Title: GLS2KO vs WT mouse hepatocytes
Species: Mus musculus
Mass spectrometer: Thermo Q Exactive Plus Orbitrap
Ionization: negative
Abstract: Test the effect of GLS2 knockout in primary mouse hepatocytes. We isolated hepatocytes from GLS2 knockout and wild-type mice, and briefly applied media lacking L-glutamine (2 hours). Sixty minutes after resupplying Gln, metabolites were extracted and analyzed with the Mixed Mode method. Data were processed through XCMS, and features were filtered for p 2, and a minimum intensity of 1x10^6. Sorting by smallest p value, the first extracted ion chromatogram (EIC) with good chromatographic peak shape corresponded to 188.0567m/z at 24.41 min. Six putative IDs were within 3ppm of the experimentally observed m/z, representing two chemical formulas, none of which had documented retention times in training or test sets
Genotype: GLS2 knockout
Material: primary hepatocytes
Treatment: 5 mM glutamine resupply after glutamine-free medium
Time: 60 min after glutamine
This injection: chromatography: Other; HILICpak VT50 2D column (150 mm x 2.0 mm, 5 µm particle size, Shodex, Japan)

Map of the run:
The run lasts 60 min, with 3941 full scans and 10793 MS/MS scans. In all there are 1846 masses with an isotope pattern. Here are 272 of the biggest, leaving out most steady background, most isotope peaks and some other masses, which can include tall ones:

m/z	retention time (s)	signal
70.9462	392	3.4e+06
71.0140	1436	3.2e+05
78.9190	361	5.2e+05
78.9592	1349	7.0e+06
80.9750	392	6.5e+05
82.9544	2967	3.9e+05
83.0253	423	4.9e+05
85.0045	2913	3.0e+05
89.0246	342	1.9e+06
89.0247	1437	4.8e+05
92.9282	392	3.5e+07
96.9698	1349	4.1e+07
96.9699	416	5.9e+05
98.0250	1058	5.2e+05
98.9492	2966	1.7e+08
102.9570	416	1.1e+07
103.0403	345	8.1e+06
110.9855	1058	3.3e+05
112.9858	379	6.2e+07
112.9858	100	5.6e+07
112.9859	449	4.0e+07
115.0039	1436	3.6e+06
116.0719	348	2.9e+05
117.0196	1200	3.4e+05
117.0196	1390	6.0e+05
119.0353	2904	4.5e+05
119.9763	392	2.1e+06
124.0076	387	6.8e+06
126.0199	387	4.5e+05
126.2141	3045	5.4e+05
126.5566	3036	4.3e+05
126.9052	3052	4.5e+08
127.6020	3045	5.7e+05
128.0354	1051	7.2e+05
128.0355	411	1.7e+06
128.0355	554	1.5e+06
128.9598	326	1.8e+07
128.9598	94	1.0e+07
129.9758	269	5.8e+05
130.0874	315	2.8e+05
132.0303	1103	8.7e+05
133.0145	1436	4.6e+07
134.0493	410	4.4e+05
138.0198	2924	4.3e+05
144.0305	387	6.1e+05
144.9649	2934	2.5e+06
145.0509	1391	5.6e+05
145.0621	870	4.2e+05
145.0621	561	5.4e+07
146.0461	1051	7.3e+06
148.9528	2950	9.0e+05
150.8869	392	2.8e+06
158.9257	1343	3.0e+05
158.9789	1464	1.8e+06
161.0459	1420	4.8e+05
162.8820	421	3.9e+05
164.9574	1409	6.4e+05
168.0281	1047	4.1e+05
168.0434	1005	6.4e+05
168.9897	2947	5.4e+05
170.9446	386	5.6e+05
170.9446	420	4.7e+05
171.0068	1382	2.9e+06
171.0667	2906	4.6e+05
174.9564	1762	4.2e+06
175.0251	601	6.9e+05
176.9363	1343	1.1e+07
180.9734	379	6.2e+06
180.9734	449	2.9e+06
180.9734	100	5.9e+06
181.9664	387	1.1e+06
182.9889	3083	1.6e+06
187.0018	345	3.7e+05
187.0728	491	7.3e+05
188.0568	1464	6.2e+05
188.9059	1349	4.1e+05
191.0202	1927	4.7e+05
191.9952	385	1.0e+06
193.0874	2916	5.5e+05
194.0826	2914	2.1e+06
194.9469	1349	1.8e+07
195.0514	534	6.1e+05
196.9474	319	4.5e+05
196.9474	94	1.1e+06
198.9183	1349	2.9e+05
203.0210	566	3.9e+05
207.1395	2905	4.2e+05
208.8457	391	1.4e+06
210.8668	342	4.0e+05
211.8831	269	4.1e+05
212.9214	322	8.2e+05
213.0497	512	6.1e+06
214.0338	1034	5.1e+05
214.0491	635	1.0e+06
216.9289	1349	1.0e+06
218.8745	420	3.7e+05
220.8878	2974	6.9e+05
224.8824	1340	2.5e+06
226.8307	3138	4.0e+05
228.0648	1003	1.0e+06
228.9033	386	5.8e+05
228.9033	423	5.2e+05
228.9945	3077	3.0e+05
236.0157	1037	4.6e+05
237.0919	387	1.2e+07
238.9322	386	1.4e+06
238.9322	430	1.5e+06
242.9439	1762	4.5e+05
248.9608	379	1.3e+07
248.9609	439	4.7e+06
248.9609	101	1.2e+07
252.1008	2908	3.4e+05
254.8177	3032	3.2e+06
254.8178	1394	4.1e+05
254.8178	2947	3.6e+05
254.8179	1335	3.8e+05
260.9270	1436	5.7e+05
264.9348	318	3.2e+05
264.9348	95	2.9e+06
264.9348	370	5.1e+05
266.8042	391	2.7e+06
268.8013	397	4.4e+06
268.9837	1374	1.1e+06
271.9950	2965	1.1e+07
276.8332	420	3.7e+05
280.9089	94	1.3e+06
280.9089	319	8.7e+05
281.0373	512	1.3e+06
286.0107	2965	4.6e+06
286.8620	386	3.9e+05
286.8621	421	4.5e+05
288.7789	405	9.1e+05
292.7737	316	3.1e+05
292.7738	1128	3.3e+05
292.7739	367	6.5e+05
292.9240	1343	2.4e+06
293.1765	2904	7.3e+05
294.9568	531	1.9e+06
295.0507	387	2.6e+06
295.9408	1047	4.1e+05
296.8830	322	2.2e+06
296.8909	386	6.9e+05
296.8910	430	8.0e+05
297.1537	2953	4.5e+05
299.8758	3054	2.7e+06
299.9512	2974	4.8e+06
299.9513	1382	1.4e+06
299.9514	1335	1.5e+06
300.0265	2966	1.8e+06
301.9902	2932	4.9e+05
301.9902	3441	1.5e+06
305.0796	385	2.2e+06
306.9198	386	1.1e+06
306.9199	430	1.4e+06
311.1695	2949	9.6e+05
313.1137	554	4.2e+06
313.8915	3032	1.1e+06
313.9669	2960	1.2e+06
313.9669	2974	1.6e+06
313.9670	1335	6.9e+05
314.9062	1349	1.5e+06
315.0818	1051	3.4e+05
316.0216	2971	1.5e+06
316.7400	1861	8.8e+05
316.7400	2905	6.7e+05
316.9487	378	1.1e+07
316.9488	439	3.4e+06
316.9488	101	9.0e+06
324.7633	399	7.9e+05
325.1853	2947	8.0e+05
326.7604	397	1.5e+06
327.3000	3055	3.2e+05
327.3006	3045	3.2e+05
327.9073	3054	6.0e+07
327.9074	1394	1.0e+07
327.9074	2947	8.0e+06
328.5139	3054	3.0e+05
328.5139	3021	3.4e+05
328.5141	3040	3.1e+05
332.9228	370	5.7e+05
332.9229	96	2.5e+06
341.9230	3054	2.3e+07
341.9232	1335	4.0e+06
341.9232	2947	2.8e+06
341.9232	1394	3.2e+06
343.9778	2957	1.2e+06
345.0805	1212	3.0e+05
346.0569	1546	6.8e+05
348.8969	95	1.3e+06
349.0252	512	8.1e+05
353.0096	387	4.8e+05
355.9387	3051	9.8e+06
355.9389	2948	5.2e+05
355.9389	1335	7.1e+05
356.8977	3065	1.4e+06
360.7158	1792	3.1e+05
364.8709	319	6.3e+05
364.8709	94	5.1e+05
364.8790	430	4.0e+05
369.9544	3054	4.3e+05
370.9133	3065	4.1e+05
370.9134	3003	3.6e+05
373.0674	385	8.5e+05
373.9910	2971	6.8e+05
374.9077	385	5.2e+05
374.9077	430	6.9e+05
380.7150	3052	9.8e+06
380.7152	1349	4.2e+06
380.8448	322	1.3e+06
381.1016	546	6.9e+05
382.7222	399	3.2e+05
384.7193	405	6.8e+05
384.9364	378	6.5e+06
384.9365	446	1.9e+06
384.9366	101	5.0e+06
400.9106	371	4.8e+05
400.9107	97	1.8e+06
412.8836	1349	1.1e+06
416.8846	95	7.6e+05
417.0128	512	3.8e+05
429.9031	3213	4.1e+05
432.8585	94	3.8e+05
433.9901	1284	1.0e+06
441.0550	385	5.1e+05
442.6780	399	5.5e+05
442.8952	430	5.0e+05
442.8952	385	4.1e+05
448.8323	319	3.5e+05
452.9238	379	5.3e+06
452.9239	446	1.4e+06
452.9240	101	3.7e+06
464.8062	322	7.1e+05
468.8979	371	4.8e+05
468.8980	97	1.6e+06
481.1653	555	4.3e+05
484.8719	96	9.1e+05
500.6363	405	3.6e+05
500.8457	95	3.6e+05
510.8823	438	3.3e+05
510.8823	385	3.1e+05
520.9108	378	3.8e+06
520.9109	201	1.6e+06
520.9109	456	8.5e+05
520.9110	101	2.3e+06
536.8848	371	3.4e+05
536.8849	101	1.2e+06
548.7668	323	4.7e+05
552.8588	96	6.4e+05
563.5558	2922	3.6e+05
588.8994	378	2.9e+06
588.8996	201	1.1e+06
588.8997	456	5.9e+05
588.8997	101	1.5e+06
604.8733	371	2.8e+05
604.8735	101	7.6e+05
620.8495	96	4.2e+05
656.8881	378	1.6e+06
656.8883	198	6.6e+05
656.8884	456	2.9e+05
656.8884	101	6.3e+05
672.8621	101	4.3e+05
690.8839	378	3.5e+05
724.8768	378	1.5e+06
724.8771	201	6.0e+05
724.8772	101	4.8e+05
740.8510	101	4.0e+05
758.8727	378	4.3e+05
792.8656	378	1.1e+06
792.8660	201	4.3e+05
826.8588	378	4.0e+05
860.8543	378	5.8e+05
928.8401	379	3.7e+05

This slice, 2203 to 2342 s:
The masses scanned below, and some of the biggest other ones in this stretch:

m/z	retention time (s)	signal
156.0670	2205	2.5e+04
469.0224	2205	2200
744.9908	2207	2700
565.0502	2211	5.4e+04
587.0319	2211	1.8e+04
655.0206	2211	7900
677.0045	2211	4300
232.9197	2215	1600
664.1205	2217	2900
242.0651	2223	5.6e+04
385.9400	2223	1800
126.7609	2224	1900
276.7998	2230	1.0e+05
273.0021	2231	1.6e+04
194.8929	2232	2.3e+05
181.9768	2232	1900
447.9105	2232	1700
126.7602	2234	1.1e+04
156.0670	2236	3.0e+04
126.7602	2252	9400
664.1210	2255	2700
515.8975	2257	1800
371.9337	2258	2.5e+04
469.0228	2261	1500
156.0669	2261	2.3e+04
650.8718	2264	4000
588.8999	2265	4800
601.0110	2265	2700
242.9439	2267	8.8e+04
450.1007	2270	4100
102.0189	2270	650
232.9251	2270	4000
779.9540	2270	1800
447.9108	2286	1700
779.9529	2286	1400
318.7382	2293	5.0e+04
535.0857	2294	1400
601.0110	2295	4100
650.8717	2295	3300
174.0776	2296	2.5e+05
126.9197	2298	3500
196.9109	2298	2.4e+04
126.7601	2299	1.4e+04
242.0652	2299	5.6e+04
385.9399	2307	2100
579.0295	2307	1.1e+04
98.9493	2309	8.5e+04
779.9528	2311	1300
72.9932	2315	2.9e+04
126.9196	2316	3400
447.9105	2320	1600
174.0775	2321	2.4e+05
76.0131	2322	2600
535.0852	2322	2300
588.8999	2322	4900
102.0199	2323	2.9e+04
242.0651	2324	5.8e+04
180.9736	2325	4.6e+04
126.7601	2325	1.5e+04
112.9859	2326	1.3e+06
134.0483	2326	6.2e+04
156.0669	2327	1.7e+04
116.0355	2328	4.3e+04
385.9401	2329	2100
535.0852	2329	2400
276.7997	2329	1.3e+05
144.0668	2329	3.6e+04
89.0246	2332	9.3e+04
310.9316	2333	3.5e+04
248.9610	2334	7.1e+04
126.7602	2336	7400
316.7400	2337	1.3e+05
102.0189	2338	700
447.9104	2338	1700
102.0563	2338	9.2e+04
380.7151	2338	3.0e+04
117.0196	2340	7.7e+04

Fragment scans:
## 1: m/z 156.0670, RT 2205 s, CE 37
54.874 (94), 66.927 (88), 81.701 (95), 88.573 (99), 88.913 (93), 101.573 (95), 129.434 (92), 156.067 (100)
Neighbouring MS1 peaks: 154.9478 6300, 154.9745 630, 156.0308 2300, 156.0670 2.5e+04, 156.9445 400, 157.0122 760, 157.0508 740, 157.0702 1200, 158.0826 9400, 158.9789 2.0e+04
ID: Composition C7H10NO3-; not identified further. Another ion of the same compound would help confirm this. Some main peaks are unassigned, so the spectrum may be mixed.

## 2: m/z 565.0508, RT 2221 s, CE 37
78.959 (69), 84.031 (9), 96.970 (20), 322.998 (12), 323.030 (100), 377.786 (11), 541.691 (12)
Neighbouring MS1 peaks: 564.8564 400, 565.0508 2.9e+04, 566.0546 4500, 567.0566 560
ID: Likely Uridine diphosphate glucose, O=c1nc(O)ccn1C1OC(COP(=O)(O)OP(=O)(O)OC2OC(CO)C(O)C(O)C2O)C(O)C1O or a close isomer (C15H24N2O17P2, [M-H]-). Likely class: Pyrimidine nucleotides.
Peak formulas, by exact mass: 78.959 O3P- | 96.970 H2O4P- | 323.030 C9H12N2O9P-

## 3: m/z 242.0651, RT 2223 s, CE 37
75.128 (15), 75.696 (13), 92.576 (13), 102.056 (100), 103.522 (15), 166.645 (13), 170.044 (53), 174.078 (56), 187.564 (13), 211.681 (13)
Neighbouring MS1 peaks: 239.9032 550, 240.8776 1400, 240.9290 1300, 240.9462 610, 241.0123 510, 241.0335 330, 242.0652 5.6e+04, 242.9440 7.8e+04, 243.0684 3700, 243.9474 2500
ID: Likely formula C7H13NO4 ([M-H+HCOONa]-, ion C8H13NNaO6-). Likely class: Carboxylic acids and derivatives. Another ion of the same compound would help confirm this.
Peak formulas, by exact mass: 102.056 C4H8NO2- (loss of C4H5NaO4) | 170.044 C5H9NNaO4- (loss of C3H4O2) | 174.078 C7H12NO4- (loss of CHNaO2)

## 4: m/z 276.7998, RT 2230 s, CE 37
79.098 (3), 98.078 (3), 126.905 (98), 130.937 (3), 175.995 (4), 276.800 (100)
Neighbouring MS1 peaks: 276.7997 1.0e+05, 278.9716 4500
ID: Likely inorganic or metal-containing ion.

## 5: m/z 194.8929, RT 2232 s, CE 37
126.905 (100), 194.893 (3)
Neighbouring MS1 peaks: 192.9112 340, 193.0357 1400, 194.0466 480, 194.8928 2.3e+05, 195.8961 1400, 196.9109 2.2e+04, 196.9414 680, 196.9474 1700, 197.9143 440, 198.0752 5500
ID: Likely inorganic or metal-containing ion.

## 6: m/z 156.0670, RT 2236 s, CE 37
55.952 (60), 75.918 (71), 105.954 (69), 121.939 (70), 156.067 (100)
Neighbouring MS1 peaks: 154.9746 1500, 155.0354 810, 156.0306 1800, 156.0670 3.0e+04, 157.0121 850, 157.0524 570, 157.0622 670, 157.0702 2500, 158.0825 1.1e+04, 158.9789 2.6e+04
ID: Best ion formula, uncertain: C7H10NO3-. Some main peaks are unassigned, so the spectrum may be mixed.

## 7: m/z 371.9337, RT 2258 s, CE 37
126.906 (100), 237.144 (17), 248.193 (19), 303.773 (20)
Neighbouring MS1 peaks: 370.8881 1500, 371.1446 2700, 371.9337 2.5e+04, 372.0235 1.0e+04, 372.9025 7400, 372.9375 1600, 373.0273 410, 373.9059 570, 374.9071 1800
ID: Likely inorganic or metal-containing ion.

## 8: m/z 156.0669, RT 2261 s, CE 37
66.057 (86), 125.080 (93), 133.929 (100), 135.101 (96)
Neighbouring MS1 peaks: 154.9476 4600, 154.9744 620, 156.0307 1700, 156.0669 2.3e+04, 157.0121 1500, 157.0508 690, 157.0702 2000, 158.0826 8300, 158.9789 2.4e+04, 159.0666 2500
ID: Best ion formula, uncertain: C7H10NO3-. Some main peaks are unassigned, so the spectrum may be mixed.

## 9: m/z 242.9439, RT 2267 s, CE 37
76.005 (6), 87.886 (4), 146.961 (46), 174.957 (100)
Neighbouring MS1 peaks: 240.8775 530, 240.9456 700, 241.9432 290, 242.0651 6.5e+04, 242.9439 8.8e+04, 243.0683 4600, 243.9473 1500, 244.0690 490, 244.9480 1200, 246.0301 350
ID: Likely inorganic or metal-containing ion.

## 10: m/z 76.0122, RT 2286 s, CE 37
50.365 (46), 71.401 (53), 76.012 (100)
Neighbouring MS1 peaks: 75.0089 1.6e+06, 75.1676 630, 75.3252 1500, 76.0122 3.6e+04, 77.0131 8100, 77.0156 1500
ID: Composition C2H3O3-; not identified further. What was isolated is the M+1 isotope of that ion.

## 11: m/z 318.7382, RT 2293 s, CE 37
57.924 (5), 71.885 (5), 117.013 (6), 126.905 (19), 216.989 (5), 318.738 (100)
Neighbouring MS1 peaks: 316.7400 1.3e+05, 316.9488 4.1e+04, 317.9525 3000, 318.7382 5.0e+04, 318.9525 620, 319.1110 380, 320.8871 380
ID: Likely inorganic or metal-containing ion.

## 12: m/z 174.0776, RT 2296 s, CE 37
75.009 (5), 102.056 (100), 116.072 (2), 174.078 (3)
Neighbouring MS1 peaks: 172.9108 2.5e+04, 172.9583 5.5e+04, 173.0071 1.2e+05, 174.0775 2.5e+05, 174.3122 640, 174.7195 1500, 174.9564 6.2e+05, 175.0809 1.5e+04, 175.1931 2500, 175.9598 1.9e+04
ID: Likely formula C7H13NO4 ([M-H]-, ion C7H12NO4-). Likely class: Carboxylic acids and derivatives.
Peak formulas, by exact mass: 75.009 C2H3O3- (loss of C5H9NO) | 102.056 C4H8NO2- (loss of C3H4O2) | 174.078 C7H12NO4- precursor

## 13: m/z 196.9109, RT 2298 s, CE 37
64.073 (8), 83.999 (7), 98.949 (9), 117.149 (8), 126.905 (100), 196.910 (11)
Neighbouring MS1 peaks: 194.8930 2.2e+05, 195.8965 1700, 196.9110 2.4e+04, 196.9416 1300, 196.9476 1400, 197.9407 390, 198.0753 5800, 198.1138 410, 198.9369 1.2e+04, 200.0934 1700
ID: Likely inorganic or metal-containing ion.

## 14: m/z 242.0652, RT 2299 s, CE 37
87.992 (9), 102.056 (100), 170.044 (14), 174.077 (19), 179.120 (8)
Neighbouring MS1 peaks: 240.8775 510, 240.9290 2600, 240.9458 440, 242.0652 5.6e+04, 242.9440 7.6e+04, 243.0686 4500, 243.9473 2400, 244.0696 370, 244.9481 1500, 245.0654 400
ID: Likely formula C7H13NO4 ([M-H+HCOONa]-, ion C8H13NNaO6-). Likely class: Carboxylic acids and derivatives. Another ion of the same compound would help confirm this.
Peak formulas, by exact mass: 102.056 C4H8NO2- (loss of C4H5NaO4) | 170.044 C5H9NNaO4- (loss of C3H4O2) | 174.077 C7H12NO4- (loss of CHNaO2)

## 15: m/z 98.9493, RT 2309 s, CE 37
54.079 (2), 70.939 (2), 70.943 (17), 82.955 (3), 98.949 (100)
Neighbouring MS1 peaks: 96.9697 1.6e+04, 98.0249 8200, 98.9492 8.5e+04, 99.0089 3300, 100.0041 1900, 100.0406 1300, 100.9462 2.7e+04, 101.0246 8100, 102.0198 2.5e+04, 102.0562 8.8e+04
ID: Likely inorganic or metal-containing ion.

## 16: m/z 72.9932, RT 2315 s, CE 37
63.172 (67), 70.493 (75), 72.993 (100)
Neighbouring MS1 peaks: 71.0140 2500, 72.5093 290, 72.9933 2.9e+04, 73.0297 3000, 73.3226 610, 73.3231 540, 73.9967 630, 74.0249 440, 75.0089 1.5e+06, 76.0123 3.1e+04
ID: Composition C2HO3-; not identified further. This scan alone may not settle the call. Some main peaks are unassigned, so the spectrum may be mixed.

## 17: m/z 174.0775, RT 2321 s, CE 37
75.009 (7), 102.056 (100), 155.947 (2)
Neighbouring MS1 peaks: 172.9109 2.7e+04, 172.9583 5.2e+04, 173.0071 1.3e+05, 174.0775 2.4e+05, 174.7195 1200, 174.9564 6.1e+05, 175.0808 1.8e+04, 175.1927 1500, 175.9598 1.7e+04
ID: Composition C7H12NO4-; not identified further. Likely class: Carboxylic acids and derivatives.
Peak formulas, by exact mass: 75.009 C2H3O3- (loss of C5H9NO) | 102.056 C4H8NO2- (loss of C3H4O2)

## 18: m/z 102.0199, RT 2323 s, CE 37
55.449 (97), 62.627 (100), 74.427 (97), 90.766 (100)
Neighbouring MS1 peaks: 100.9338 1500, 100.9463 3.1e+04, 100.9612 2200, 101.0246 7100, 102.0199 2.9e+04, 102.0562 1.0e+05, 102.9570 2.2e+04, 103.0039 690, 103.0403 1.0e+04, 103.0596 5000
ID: Best ion formula, uncertain: C3H4NO3-. This scan alone may not settle the call. Some main peaks are unassigned, so the spectrum may be mixed. The spectrum may be mixed.

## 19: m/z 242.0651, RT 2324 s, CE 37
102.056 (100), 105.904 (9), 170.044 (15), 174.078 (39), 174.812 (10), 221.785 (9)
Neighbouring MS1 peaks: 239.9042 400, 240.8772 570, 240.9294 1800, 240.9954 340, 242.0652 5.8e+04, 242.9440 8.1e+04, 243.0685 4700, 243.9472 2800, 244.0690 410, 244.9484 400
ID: Likely formula C7H13NO4 ([M-H+HCOONa]-, ion C8H13NNaO6-). Likely class: Carboxylic acids and derivatives. Another ion of the same compound would help confirm this.
Peak formulas, by exact mass: 102.056 C4H8NO2- (loss of C4H5NaO4) | 170.044 C5H9NNaO4- (loss of C3H4O2) | 174.078 C7H12NO4- (loss of CHNaO2)

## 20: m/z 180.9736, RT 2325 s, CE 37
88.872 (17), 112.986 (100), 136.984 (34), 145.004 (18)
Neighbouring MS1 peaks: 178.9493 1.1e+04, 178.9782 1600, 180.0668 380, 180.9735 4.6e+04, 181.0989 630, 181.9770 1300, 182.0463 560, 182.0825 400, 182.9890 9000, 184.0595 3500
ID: Likely inorganic or metal-containing ion.

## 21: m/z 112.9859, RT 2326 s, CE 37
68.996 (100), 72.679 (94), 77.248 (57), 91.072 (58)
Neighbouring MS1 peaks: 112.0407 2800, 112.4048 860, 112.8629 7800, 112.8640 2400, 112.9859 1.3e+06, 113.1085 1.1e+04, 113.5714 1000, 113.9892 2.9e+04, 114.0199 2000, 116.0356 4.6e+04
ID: Composition C2F3O2-; not identified further. This scan alone may not settle the call. Some main peaks are unassigned, so the spectrum may be mixed.

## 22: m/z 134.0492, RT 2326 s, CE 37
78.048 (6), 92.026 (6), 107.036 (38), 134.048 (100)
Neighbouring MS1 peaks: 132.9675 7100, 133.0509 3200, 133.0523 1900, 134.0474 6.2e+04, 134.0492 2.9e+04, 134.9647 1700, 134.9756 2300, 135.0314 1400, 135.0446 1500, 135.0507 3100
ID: Likely formula C5H5N5 ([M-H]-, ion C5H4N5-).
Peak formulas, by exact mass: 92.026 C4H2N3- (loss of CH2N2) | 107.036 C4H3N4- (loss of HCN) | 134.048 C5H4N5- precursor
Ranked candidates for C5H5N5 [M-H]-: Adenine, Nc1nc[nH]c2ncnc1-2, p=0.40 | none of these, p=0.60

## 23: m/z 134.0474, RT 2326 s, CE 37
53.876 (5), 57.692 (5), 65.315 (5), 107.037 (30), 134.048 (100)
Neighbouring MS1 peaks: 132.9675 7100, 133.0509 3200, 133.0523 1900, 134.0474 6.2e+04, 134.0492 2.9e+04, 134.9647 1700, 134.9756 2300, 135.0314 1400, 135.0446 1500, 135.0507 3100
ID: Likely formula C5H5N5 ([M-H]-, ion C5H4N5-). This scan alone may not settle the call.
Peak formulas, by exact mass: 107.037 C4H3N4- (loss of HCN) | 134.048 C5H4N5- precursor
Ranked candidates for C5H5N5 [M-H]-: Adenine, Nc1nc[nH]c2ncnc1-2, p=0.45 | 1H-Pyrazolo[3,4-d]pyrimidin-4-amine, Nc1ncnc2[nH]ncc12, p=0.13 | none of these, p=0.42

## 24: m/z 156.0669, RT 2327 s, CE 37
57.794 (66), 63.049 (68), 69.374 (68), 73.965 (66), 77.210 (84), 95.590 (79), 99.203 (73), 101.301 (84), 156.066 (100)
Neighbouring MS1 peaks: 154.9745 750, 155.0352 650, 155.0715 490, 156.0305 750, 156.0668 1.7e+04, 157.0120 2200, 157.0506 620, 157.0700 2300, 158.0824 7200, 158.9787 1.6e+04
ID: Composition C7H10NO3-; not identified further. Another ion of the same compound would help confirm this. Some main peaks are unassigned, so the spectrum may be mixed.

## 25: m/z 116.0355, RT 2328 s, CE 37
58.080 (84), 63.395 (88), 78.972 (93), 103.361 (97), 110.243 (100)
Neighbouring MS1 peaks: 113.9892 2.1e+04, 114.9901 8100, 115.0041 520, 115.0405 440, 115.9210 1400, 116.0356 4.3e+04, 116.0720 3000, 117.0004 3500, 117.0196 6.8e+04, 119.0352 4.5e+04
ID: Best ion formula, uncertain: C4H6NO3-. This scan alone may not settle the call. Some main peaks are unassigned, so the spectrum may be mixed.

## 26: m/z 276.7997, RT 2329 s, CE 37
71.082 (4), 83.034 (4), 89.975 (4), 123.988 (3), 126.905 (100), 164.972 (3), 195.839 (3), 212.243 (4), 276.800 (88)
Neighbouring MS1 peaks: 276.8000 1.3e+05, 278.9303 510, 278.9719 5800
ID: Likely inorganic or metal-containing ion.

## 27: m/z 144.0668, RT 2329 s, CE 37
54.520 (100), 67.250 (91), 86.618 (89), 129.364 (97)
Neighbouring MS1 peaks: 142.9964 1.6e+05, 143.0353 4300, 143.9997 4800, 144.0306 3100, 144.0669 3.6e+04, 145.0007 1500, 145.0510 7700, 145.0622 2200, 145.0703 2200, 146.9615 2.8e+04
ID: Composition C6H10NO3-; not identified further. This scan alone may not settle the call. Some main peaks are unassigned, so the spectrum may be mixed.

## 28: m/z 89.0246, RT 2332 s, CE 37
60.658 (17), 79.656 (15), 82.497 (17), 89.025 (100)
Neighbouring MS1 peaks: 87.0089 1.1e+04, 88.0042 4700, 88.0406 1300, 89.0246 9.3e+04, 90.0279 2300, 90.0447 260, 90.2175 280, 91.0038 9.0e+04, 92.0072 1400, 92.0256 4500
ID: Composition C3H5O3-; not identified further. This scan alone may not settle the call.

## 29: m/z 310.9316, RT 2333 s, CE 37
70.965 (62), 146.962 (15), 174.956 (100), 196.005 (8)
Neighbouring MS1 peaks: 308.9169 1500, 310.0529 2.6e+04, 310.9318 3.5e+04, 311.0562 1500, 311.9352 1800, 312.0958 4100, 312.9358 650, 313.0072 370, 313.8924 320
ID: Likely inorganic or metal-containing ion.

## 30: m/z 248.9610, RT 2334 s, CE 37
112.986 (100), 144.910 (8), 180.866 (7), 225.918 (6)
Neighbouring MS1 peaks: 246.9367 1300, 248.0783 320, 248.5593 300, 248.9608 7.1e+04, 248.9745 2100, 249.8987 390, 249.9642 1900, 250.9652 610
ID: Likely inorganic or metal-containing ion.

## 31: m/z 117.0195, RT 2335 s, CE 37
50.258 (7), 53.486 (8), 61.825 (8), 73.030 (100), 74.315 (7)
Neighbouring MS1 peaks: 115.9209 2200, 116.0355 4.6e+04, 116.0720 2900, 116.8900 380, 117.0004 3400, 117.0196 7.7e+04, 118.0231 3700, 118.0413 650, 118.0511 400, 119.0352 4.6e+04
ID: Likely formula C4H6O4 ([M-H]-, ion C4H5O4-). This scan alone may not settle the call.
Peak formulas, by exact mass: 73.030 C3H5O2- (loss of CO2)
Ranked candidates for C4H6O4 [M-H]-: Succinic acid, O=C(O)CCC(=O)O, p=0.27 | Methylmalonic acid, CC(C(=O)O)C(=O)O, p=0.03 | none of these, p=0.70

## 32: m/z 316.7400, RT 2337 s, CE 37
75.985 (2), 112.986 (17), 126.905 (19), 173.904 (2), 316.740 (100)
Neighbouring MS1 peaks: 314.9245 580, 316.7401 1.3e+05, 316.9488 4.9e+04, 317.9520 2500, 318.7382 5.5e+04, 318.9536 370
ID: Likely inorganic or metal-containing ion.

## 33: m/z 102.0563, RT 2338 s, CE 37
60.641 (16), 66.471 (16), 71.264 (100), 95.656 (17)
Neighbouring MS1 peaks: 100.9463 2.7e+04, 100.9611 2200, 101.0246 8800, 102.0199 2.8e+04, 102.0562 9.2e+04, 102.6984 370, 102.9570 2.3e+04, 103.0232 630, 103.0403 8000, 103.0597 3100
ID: Best ion formula, uncertain: C4H8NO2-. Possibly formed in the source. Some main peaks are unassigned, so the spectrum may be mixed.

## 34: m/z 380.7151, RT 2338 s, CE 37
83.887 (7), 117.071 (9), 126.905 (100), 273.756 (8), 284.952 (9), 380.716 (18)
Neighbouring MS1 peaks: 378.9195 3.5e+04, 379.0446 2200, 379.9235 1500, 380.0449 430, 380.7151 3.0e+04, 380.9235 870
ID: Likely inorganic or metal-containing ion.

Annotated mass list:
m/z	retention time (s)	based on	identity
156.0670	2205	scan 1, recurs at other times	probably C7H10NO3- (the spectrum may be mixed) (perhaps background, or a peak's tail)
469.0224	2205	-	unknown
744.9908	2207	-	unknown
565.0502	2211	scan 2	likely Uridine diphosphate glucose or an isomer, C15H24N2O17P2 [M-H]-
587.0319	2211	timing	probably [M+Na-2H]- of the molecule that gives 565.0502 (likely Uridine diphosphate glucose or an isomer)
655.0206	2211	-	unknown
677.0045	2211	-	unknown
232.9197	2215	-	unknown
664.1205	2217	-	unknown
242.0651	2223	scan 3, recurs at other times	probably C7H13NO4 [M-H+HCOONa]- (perhaps background, or a peak's tail)
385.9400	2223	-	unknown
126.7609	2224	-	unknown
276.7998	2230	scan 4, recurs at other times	probably an inorganic or metal-containing ion (perhaps background, or a peak's tail)
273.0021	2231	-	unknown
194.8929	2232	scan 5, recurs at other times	probably an inorganic or metal-containing ion (perhaps background, or a peak's tail)
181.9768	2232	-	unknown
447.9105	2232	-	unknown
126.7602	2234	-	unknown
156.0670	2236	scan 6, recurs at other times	tentatively C7H10NO3- (the spectrum may be mixed) (perhaps background, or a peak's tail)
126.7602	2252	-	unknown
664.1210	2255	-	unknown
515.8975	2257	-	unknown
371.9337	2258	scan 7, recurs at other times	probably an inorganic or metal-containing ion (perhaps background, or a peak's tail)
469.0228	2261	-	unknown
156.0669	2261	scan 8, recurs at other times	tentatively C7H10NO3- (the spectrum may be mixed) (perhaps background, or a peak's tail)
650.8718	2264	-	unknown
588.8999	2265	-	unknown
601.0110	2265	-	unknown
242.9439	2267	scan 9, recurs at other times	probably an inorganic or metal-containing ion (perhaps background, or a peak's tail)
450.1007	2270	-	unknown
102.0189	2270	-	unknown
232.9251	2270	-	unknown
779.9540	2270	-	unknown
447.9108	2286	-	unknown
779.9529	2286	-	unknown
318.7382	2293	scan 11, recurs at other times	probably an inorganic or metal-containing ion (perhaps background, or a peak's tail)
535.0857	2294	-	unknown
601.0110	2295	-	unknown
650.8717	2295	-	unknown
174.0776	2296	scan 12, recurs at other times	probably C7H13NO4 [M-H]- (perhaps background, or a peak's tail)
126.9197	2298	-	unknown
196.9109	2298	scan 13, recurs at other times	probably an inorganic or metal-containing ion (perhaps background, or a peak's tail)
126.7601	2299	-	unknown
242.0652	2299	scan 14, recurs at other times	probably C7H13NO4 [M-H+HCOONa]- (perhaps background, or a peak's tail)
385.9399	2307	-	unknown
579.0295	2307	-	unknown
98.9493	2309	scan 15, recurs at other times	probably an inorganic or metal-containing ion (perhaps background, or a peak's tail)
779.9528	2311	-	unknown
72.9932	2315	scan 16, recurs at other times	probably C2HO3- (the spectrum may be mixed) (perhaps background, or a peak's tail)
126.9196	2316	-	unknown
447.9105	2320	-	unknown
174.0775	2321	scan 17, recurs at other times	C7H12NO4- (perhaps background, or a peak's tail)
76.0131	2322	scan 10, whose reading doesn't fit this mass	unknown
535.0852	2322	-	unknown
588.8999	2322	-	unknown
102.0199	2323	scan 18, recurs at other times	tentatively C3H4NO3- (the spectrum may be mixed) (perhaps background, or a peak's tail)
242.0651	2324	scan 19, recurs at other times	probably C7H13NO4 [M-H+HCOONa]- (perhaps background, or a peak's tail)
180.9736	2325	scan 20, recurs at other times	probably an inorganic or metal-containing ion (perhaps background, or a peak's tail)
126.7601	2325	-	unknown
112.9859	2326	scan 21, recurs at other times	probably C2F3O2- (the spectrum may be mixed) (perhaps background, or a peak's tail)
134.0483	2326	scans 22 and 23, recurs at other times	probably C5H5N5 [M-H]- (perhaps background, or a peak's tail)
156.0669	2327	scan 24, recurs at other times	probably C7H10NO3- (the spectrum may be mixed) (perhaps background, or a peak's tail)
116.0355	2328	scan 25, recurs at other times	tentatively C4H6NO3- (the spectrum may be mixed) (perhaps background, or a peak's tail)
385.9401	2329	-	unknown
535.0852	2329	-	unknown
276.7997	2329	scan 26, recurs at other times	probably an inorganic or metal-containing ion (perhaps background, or a peak's tail)
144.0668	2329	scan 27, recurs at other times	probably C6H10NO3- (the spectrum may be mixed) (perhaps background, or a peak's tail)
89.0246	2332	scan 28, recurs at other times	probably C3H5O3- (perhaps background, or a peak's tail)
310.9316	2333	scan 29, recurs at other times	probably an inorganic or metal-containing ion (perhaps background, or a peak's tail)
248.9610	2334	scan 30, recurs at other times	probably an inorganic or metal-containing ion (perhaps background, or a peak's tail)
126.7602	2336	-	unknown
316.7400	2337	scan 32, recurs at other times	probably an inorganic or metal-containing ion (perhaps background, or a peak's tail)
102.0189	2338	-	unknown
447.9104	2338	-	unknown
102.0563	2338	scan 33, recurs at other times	tentatively C4H8NO2- (the spectrum may be mixed) (perhaps background, or a peak's tail)
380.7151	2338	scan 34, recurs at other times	probably an inorganic or metal-containing ion (perhaps background, or a peak's tail)
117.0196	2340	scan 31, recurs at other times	probably C4H6O4 [M-H]- (perhaps background, or a peak's tail)

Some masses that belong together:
- At 2211 s, 2 masses probably come from one molecule, likely Uridine diphosphate glucose or an isomer (C15H24N2O17P2): 565.0502 [M-H]- and 587.0319 [M+Na-2H]-.